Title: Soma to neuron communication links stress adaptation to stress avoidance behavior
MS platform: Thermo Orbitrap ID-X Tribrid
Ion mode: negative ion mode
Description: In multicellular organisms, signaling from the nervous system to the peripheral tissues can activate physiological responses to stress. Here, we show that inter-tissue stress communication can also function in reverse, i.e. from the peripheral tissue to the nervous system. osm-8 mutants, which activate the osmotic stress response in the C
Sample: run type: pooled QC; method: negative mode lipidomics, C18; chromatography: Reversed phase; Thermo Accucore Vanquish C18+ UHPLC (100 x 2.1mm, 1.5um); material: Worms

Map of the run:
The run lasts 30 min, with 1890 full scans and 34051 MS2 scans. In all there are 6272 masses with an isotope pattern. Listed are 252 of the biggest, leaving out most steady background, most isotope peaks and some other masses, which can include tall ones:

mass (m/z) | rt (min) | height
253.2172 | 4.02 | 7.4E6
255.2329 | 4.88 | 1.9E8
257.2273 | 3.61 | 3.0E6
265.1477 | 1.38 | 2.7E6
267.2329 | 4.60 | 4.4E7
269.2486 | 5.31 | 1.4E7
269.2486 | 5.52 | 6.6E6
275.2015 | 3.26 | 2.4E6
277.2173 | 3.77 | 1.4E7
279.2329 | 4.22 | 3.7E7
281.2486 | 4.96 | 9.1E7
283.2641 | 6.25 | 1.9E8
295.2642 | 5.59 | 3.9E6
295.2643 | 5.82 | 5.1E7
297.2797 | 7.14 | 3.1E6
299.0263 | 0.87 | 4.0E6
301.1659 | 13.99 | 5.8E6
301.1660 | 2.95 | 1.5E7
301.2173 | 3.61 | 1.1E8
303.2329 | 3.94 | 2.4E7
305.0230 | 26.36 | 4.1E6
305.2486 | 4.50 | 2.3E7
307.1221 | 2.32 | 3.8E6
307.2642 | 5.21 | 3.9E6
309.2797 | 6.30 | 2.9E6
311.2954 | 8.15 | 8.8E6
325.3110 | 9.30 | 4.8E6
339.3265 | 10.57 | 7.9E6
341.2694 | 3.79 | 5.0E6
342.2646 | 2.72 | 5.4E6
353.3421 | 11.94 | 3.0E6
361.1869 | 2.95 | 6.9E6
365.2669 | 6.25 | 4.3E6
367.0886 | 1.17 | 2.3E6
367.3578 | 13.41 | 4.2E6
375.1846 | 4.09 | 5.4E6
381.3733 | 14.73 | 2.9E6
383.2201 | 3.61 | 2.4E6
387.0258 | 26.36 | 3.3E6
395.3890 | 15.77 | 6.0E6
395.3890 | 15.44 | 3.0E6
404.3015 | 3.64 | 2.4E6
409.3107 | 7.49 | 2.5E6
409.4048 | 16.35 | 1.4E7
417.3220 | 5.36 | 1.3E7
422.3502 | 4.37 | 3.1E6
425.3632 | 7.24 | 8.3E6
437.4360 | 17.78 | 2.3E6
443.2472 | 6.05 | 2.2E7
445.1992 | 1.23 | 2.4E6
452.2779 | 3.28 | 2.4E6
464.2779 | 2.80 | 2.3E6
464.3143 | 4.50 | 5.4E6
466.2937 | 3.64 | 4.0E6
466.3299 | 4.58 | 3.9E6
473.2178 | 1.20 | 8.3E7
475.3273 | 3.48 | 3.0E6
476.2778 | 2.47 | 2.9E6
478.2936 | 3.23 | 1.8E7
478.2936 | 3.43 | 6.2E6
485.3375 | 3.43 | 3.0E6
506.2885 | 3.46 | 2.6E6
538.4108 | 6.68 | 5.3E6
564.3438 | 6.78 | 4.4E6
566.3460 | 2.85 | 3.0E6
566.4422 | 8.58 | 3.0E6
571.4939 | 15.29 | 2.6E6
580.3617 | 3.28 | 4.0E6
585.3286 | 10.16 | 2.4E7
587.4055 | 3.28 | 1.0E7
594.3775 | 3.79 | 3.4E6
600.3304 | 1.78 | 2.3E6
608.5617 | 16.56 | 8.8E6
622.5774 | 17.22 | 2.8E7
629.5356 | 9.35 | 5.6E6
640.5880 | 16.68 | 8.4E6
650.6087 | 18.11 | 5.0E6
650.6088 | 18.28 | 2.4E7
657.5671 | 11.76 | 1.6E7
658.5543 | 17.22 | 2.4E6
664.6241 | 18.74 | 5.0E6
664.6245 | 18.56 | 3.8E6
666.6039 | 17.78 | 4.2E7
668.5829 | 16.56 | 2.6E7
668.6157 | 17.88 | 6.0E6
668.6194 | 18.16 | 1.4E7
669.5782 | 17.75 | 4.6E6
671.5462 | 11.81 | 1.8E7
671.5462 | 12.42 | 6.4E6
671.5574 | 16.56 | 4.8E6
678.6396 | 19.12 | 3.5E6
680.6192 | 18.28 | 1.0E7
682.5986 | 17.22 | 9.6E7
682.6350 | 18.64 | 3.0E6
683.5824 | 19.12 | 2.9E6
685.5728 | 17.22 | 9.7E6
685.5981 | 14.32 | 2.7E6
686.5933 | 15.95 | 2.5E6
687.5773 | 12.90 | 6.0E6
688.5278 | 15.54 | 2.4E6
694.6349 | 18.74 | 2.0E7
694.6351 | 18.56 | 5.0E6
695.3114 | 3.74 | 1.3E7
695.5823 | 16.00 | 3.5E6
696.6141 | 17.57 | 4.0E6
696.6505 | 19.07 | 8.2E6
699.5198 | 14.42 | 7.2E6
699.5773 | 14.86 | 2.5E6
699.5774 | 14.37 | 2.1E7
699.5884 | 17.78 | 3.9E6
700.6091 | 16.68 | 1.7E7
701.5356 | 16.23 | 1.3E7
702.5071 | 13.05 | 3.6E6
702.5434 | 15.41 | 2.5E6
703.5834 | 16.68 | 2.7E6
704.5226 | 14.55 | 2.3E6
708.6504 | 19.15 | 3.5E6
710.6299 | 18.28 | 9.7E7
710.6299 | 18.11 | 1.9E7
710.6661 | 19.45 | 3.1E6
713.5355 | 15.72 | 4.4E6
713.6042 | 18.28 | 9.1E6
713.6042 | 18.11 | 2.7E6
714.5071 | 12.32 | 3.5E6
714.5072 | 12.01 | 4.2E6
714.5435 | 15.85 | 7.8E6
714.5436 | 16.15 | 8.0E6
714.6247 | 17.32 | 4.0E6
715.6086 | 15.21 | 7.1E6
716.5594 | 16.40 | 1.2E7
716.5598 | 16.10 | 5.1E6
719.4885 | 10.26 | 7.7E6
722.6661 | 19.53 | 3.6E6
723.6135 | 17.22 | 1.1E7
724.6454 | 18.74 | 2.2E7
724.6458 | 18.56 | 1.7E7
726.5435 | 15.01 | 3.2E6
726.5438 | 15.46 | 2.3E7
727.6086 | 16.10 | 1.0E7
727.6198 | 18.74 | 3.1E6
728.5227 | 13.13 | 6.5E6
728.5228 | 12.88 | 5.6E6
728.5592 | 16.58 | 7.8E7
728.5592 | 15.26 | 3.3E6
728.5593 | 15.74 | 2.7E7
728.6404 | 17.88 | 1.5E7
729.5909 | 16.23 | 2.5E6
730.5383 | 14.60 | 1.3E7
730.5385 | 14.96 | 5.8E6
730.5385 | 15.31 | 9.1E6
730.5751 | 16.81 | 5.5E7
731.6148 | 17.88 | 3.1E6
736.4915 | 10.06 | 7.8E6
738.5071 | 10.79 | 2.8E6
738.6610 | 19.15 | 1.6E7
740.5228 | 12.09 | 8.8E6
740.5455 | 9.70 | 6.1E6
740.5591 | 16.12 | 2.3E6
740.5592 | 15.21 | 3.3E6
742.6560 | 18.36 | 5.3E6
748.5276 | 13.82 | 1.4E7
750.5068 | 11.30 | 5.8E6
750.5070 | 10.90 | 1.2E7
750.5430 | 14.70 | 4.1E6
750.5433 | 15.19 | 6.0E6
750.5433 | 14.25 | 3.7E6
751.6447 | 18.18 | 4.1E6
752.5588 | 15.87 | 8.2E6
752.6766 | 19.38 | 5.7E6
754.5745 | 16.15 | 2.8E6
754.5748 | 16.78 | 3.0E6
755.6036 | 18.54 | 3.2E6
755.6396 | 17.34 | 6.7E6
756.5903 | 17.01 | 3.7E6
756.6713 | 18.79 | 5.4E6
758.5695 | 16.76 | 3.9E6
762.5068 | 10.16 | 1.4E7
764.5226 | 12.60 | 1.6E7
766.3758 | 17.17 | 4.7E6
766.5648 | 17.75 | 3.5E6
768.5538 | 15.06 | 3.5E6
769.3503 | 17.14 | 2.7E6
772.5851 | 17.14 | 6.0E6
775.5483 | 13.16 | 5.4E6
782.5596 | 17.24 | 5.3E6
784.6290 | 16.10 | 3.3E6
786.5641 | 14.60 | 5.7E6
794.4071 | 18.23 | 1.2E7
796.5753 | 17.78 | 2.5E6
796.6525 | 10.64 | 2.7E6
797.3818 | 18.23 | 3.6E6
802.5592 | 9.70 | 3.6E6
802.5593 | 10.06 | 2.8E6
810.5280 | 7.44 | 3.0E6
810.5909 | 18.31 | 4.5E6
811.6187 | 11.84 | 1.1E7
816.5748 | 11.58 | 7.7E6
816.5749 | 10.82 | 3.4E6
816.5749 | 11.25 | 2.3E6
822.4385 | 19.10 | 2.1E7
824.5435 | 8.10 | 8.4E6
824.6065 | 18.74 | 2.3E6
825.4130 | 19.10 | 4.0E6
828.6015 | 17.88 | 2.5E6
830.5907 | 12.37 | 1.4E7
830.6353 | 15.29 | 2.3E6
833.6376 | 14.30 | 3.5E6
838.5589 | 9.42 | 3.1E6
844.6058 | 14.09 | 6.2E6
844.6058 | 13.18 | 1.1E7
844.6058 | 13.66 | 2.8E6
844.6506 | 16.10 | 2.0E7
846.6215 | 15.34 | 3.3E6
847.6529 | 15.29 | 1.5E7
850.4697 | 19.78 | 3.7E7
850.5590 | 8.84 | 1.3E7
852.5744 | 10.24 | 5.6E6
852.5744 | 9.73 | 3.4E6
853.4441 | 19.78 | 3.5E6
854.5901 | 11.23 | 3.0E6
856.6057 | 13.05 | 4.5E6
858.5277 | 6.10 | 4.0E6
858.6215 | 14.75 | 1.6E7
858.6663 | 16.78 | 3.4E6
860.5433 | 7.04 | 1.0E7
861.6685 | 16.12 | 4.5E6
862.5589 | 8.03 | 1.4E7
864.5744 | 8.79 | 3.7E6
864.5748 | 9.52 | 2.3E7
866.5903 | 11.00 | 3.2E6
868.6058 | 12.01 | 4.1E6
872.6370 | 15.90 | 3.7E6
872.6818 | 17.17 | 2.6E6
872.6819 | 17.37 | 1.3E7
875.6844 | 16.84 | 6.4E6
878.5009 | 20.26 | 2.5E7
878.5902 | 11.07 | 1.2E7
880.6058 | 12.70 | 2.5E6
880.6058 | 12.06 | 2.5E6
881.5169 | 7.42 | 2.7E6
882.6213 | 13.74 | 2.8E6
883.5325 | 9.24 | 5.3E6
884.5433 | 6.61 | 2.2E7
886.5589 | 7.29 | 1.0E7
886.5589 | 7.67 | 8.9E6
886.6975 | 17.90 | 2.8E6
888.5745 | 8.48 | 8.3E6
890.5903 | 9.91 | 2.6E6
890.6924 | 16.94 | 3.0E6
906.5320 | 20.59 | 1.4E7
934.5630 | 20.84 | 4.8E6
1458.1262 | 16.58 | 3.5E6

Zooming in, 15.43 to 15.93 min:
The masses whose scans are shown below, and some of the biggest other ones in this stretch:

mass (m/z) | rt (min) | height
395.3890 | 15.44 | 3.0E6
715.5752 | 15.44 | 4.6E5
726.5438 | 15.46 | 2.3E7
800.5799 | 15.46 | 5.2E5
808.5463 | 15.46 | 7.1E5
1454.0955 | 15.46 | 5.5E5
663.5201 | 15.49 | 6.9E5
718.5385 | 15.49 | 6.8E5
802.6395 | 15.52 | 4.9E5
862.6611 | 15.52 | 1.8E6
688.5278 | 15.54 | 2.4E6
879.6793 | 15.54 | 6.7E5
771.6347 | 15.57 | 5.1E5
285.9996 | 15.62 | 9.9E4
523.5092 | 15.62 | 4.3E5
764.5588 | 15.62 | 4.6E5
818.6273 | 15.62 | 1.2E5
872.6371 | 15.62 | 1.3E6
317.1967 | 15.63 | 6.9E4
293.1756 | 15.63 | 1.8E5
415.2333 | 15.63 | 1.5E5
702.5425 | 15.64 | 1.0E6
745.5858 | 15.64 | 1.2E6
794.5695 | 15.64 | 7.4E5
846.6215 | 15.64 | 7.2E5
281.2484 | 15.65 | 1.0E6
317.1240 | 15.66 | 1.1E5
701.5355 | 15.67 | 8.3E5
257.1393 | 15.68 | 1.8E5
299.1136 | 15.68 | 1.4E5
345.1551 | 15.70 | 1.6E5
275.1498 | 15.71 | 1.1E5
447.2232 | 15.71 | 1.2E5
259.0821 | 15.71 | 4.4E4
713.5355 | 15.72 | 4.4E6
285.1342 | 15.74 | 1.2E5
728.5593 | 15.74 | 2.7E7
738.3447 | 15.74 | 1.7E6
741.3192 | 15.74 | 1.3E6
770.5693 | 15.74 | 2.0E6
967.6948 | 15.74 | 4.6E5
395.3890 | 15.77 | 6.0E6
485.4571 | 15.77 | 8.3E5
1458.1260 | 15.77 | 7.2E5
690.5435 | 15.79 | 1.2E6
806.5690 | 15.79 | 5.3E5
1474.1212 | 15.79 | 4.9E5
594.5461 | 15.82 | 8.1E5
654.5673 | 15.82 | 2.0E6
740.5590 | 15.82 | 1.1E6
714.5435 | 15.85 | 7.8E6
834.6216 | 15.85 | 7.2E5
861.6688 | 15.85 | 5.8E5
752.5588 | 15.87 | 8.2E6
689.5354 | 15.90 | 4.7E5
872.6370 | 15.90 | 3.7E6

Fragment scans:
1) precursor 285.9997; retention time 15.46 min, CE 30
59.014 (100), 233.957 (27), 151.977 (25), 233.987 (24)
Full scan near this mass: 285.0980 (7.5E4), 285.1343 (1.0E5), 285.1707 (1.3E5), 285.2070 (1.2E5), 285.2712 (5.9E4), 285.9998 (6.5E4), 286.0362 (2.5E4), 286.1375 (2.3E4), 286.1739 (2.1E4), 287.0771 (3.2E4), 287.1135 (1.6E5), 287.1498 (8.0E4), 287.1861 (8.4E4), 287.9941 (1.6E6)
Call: Reads as inorganic or metal-containing ion. The spectrum may be mixed.

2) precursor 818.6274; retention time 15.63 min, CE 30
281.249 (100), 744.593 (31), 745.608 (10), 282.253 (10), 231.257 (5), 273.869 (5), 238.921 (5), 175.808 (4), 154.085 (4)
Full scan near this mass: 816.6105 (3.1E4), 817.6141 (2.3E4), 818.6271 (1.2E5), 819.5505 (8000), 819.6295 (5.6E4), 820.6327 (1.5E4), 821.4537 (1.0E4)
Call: The ion is C45H89NO9P-. Class: Glycerophospholipids.
Peak assignments:
- 281.249 = C18H33O2-

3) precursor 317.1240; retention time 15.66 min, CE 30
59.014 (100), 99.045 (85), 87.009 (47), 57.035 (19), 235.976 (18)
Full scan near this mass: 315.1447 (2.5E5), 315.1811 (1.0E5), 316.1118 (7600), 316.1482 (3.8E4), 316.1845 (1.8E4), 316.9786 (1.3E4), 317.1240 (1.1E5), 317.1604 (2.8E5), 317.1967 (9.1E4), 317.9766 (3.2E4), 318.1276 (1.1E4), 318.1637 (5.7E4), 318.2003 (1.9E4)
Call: The ion is C14H21O8-.
Peak assignments:
- 57.035 = C3H5O-
- 59.014 = C2H3O2-
- 87.009 = C3H3O3-
- 99.045 = C5H7O2-

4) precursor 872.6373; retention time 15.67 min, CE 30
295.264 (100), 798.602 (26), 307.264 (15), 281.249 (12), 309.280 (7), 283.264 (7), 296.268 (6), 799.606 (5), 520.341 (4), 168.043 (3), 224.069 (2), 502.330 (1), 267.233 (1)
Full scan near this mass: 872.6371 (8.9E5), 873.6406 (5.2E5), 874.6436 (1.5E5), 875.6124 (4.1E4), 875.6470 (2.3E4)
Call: PC 19:1_19:1, C46H88NO8P, [M+CH3COO]-; phosphatidylcholine by its class-specific fragments. Double-bond positions are not determined.
Peak assignments:
- 281.249 = C18H33O2-
- 283.264 = C18H35O2-
- 295.264 = C19H35O2-
- 307.264 = C20H35O2-
- 309.280 = C20H37O2-
- 798.602 = C45H85NO8P- (C3H6O2 lost)

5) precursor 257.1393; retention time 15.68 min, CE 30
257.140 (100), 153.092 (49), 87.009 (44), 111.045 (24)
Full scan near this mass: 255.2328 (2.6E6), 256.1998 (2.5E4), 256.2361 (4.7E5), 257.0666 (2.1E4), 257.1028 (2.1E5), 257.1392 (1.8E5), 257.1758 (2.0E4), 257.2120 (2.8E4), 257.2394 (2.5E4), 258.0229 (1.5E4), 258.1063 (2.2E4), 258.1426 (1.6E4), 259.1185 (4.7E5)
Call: The ion is C13H21O5-.
Peak assignments:
- 87.009 = C3H3O3-
- 111.045 = C6H7O2-
- 153.092 = C9H13O2-
- 257.140 = C13H21O5- (precursor)

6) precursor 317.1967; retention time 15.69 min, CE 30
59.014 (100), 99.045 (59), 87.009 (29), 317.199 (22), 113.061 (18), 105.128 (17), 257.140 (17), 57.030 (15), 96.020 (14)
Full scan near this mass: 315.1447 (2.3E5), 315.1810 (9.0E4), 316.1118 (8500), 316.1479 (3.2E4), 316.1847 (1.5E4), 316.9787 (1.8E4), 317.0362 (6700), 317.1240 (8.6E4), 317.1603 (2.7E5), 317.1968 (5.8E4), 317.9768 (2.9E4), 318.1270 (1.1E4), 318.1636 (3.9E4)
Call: The ion is C16H29O6-.
Peak assignments:
- 59.014 = C2H3O2-
- 87.009 = C3H3O3-
- 99.045 = C5H7O2-
- 113.061 = C6H9O2-
- 257.140 = C13H21O5- (C3H8O lost)
- 317.199 = C16H29O6- (precursor)

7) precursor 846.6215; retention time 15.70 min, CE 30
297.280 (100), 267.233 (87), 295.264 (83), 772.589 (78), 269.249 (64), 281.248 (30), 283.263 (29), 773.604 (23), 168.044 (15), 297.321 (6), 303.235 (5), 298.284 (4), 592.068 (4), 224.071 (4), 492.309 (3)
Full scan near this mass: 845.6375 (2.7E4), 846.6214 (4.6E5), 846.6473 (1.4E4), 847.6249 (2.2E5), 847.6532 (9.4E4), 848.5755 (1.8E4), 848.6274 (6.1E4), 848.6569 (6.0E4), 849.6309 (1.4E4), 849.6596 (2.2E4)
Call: Level 3: PC 36:1 | C44H86NO8P | [M+CH3COO]-.
Peak assignments:
- 168.044 = C4H11NO4P-
- 267.233 = C17H31O2-
- 269.249 = C17H33O2-
- 281.248 = C18H33O2-
- 283.263 = C18H35O2-
- 295.264 = C19H35O2-
- 297.280 = C19H37O2-

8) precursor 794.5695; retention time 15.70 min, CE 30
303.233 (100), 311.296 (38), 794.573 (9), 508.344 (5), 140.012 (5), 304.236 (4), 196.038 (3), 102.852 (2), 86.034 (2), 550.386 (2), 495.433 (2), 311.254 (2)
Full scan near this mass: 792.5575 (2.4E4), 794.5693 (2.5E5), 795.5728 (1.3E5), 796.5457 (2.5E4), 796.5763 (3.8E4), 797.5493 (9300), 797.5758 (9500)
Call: phosphatidylethanolamine; PE 20:0_20:4; C45H82NO8P; [M-H]-.
Peak assignments:
- 140.012 = C2H7NO4P-
- 303.233 = C20H31O2-
- 311.296 = C20H39O2-
- 794.573 = C45H81NO8P- (precursor)

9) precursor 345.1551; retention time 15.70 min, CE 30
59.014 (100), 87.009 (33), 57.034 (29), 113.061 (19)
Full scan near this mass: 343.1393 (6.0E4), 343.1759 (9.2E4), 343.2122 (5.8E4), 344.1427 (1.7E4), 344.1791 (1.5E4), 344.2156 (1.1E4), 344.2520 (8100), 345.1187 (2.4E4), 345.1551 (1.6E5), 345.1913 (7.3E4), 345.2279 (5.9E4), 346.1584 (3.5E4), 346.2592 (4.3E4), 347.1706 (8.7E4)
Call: The ion is C16H25O8-.
Peak assignments:
- 57.034 = C3H5O-
- 59.014 = C2H3O2-
- 87.009 = C3H3O3-
- 113.061 = C6H9O2-

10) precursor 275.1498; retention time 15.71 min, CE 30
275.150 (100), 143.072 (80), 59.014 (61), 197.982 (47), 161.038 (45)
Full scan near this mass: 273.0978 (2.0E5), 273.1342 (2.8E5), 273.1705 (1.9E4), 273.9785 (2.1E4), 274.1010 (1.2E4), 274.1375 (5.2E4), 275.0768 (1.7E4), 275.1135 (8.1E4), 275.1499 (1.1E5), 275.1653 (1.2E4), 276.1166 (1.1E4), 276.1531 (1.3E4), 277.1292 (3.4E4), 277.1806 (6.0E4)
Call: The ion is C13H23O6-.
Peak assignments:
- 59.014 = C2H3O2-
- 143.072 = C7H11O3-
- 275.150 = C13H23O6- (precursor)

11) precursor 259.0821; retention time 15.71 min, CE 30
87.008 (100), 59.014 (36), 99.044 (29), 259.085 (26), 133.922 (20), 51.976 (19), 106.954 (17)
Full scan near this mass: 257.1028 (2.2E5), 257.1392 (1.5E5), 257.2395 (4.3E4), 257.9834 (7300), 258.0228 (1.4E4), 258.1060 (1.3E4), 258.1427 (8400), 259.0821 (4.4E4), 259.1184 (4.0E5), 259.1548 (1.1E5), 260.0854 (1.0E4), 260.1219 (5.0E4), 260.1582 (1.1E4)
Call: The ion is C11H15O7-.
Peak assignments:
- 59.014 = C2H3O2-
- 87.008 = C3H3O3-
- 99.044 = C5H7O2-
- 259.085 = C11H15O7- (precursor)

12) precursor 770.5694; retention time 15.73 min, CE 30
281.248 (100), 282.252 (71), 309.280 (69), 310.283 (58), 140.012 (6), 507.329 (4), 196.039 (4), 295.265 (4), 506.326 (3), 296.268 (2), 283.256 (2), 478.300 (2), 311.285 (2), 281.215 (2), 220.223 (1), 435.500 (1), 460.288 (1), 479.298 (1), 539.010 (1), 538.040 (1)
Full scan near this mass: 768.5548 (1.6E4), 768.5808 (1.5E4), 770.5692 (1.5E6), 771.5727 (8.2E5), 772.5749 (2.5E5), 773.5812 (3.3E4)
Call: PE 18:1_20:1, C43H82NO8P, [M-H]-; phosphatidylethanolamine by its class-specific fragments. Chain lengths come from the fragments; sn-positions and double-bond positions are open.
Peak assignments:
- 140.012 = C2H7NO4P-
- 196.039 = C5H11NO5P-
- 281.248 = C18H33O2-
- 295.265 = C19H35O2-
- 309.280 = C20H37O2-

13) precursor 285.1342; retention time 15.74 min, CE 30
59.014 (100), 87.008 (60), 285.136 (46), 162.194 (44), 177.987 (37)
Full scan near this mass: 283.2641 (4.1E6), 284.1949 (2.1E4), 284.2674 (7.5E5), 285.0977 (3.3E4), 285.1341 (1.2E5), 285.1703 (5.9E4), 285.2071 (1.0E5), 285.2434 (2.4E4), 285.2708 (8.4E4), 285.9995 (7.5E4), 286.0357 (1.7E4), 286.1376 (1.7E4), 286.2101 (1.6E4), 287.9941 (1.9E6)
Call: The ion is C14H21O6-.
Peak assignments:
- 59.014 = C2H3O2-
- 87.008 = C3H3O3-
- 285.136 = C14H21O6- (precursor)

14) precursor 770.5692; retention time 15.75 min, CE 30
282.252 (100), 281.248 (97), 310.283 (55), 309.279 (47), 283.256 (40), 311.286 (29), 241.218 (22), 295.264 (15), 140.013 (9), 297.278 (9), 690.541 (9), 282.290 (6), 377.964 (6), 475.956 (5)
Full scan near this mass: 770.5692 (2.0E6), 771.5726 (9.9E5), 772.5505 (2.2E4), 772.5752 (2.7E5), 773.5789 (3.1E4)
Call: PE 18:1_20:1, C43H82NO8P, [M-H]-; phosphatidylethanolamine by its class-specific fragments. Double-bond positions are not determined.
Peak assignments:
- 241.218 = C15H29O2-
- 281.248 = C18H33O2-
- 295.264 = C19H35O2-
- 309.279 = C20H37O2-

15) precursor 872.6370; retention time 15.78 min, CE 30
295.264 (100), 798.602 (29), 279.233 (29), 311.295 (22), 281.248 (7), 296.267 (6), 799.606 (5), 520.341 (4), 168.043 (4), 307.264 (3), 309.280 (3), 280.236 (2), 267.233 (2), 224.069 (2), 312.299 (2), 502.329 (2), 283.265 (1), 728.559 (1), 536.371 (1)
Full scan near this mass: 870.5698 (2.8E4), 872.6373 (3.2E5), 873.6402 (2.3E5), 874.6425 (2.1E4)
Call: PC 19:1_19:1, C46H88NO8P, [M+CH3COO]-; phosphatidylcholine by its class-specific fragments. Chain lengths come from the fragments; sn-positions and double-bond positions are open.
Peak assignments:
- 279.233 = C18H31O2-
- 281.248 = C18H33O2-
- 295.264 = C19H35O2-
- 311.295 = C20H39O2-
- 798.602 = C45H85NO8P- (C3H6O2 lost)

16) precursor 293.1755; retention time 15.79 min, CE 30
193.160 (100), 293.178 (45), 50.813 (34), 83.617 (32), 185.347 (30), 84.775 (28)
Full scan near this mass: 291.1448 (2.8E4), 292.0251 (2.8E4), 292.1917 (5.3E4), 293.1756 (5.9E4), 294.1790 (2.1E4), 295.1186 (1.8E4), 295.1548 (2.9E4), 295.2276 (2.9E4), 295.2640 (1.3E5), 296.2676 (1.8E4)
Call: The ion is C17H25O4-. This scan alone may not settle the call.

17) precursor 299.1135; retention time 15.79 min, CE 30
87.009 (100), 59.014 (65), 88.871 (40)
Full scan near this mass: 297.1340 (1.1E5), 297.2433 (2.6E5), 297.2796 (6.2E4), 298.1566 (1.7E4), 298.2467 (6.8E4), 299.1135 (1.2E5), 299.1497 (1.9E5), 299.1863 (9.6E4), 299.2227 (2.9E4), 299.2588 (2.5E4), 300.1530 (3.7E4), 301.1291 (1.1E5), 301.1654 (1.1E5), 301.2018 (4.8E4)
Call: The ion is C14H19O7-.
Peak assignments:
- 59.014 = C2H3O2-
- 87.009 = C3H3O3-

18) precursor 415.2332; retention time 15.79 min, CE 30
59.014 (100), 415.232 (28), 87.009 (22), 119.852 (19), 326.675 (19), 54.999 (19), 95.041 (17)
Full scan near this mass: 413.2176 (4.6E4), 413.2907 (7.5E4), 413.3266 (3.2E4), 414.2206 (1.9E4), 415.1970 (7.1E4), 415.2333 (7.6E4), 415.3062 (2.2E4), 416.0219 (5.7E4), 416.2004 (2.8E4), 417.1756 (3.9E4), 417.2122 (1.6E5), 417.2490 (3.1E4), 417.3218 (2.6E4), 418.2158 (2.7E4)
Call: Tentative composition C21H35O8-. The spectrum may be mixed.
Peak assignments:
- 59.014 = C2H3O2-
- 87.009 = C3H3O3-
- 415.232 = C21H35O8- (precursor)

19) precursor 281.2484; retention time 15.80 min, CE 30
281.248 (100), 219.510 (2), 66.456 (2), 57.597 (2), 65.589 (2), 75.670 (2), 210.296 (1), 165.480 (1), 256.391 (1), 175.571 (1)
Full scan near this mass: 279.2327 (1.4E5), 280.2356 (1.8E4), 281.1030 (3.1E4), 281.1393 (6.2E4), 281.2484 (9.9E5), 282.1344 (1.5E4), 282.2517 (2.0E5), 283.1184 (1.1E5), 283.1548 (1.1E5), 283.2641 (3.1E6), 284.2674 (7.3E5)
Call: Tentative composition C18H33O2-. Possibly formed in the source.

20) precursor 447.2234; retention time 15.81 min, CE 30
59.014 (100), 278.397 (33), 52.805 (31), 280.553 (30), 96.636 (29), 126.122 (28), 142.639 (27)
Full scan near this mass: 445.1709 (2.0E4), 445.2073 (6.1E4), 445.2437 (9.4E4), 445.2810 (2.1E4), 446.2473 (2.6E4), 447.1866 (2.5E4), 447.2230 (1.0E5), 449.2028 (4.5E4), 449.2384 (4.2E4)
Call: The ion is C21H35O10-. This scan alone may not settle the call. Much of the strong signal is not assigned to this ion.

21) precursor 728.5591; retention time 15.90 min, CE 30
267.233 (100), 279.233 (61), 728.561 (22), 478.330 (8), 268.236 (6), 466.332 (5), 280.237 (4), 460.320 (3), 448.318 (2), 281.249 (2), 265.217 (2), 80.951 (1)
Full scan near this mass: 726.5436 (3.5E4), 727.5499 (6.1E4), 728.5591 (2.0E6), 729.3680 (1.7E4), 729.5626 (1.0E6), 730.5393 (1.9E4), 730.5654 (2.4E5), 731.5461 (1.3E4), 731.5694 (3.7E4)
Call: Ion C41H79NO7P-, likely [M-H]- of C41H80NO7P; structure open.
Peak assignments:
- 267.233 = C17H31O2-
- 279.233 = C18H31O2-
- 478.330 = C24H49NO6P-
- 728.561 = C41H79NO7P- (precursor)

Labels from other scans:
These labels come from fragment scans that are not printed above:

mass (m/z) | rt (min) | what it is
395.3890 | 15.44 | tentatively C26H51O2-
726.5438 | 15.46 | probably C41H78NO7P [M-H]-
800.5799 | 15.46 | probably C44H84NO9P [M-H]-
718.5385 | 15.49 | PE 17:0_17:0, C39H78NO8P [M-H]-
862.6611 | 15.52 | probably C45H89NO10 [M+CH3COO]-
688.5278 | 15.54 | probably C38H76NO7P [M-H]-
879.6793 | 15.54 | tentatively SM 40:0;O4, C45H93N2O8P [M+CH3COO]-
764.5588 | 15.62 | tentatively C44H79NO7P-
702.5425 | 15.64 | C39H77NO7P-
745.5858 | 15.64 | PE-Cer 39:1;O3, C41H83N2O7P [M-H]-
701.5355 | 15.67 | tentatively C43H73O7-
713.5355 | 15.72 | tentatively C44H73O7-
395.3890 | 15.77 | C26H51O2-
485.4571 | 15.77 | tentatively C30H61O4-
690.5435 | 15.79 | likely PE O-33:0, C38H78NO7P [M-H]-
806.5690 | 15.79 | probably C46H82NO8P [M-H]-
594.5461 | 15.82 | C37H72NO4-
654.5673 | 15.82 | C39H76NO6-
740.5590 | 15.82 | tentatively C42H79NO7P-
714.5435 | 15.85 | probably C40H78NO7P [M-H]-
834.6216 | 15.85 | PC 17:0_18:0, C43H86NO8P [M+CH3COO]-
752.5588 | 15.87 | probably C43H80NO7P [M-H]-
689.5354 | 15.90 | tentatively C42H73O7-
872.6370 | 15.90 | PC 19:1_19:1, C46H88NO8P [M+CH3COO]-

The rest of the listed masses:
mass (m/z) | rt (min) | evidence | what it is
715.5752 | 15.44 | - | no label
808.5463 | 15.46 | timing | probably [M-H+CH3COONa]- of the molecule that gives 726.5438 (C41H78NO7P)
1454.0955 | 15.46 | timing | probably [2M-H]- of the molecule that gives 726.5438 (C41H78NO7P)
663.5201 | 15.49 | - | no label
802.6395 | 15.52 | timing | probably [M-H]- of the molecule that gives 862.6611 (C45H89NO10)
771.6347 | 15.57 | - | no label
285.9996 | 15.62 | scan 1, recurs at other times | probably an inorganic or metal-containing ion (perhaps background, or a peak's tail)
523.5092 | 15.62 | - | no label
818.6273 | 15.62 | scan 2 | C45H89NO9P-
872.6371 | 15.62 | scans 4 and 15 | PC 19:1_19:1, C46H88NO8P [M+CH3COO]-
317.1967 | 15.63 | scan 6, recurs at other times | C16H29O6- (perhaps background, or a peak's tail)
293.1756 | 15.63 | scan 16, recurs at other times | probably C17H25O4- (perhaps background, or a peak's tail)
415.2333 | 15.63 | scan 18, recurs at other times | tentatively C21H35O8- (the spectrum may be mixed) (perhaps background, or a peak's tail)
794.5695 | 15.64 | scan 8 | PE 20:0_20:4, C45H82NO8P [M-H]-
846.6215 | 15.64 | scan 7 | PC 36:1, C44H86NO8P [M+CH3COO]-
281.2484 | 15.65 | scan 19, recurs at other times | tentatively C18H33O2- (perhaps background, or a peak's tail)
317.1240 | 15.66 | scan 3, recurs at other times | C14H21O8- (perhaps background, or a peak's tail)
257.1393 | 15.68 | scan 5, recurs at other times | C13H21O5- (perhaps background, or a peak's tail)
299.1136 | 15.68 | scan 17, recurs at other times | C14H19O7- (perhaps background, or a peak's tail)
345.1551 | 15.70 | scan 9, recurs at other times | C16H25O8- (perhaps background, or a peak's tail)
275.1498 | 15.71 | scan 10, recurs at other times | C13H23O6- (perhaps background, or a peak's tail)
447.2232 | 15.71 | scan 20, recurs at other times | probably C21H35O10- (the spectrum may be mixed) (perhaps background, or a peak's tail)
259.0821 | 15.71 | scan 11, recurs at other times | C11H15O7- (perhaps background, or a peak's tail)
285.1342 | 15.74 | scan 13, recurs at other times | C14H21O6- (perhaps background, or a peak's tail)
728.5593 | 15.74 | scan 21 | probably C41H80NO7P [M-H]-
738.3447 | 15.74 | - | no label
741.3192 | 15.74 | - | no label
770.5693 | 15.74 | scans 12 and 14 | PE 18:1_20:1, C43H82NO8P [M-H]-
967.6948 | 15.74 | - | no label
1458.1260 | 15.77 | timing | probably [2M-H]- of the molecule that gives 728.5593 (C41H80NO7P)
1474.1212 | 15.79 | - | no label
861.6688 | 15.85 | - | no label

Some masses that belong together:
- At 15.46 min, 3 masses probably come from one molecule, C41H78NO7P: 726.5438 [M-H]-, 808.5463 [M-H+CH3COONa]- and 1454.0955 [2M-H]-.
- At 15.52 min, 2 masses probably come from one molecule, C45H89NO10: 862.6611 [M+CH3COO]- and 802.6395 [M-H]-.
- At 15.74 min, 2 masses probably come from one molecule, C41H80NO7P: 728.5593 [M-H]- and 1458.1260 [2M-H]-.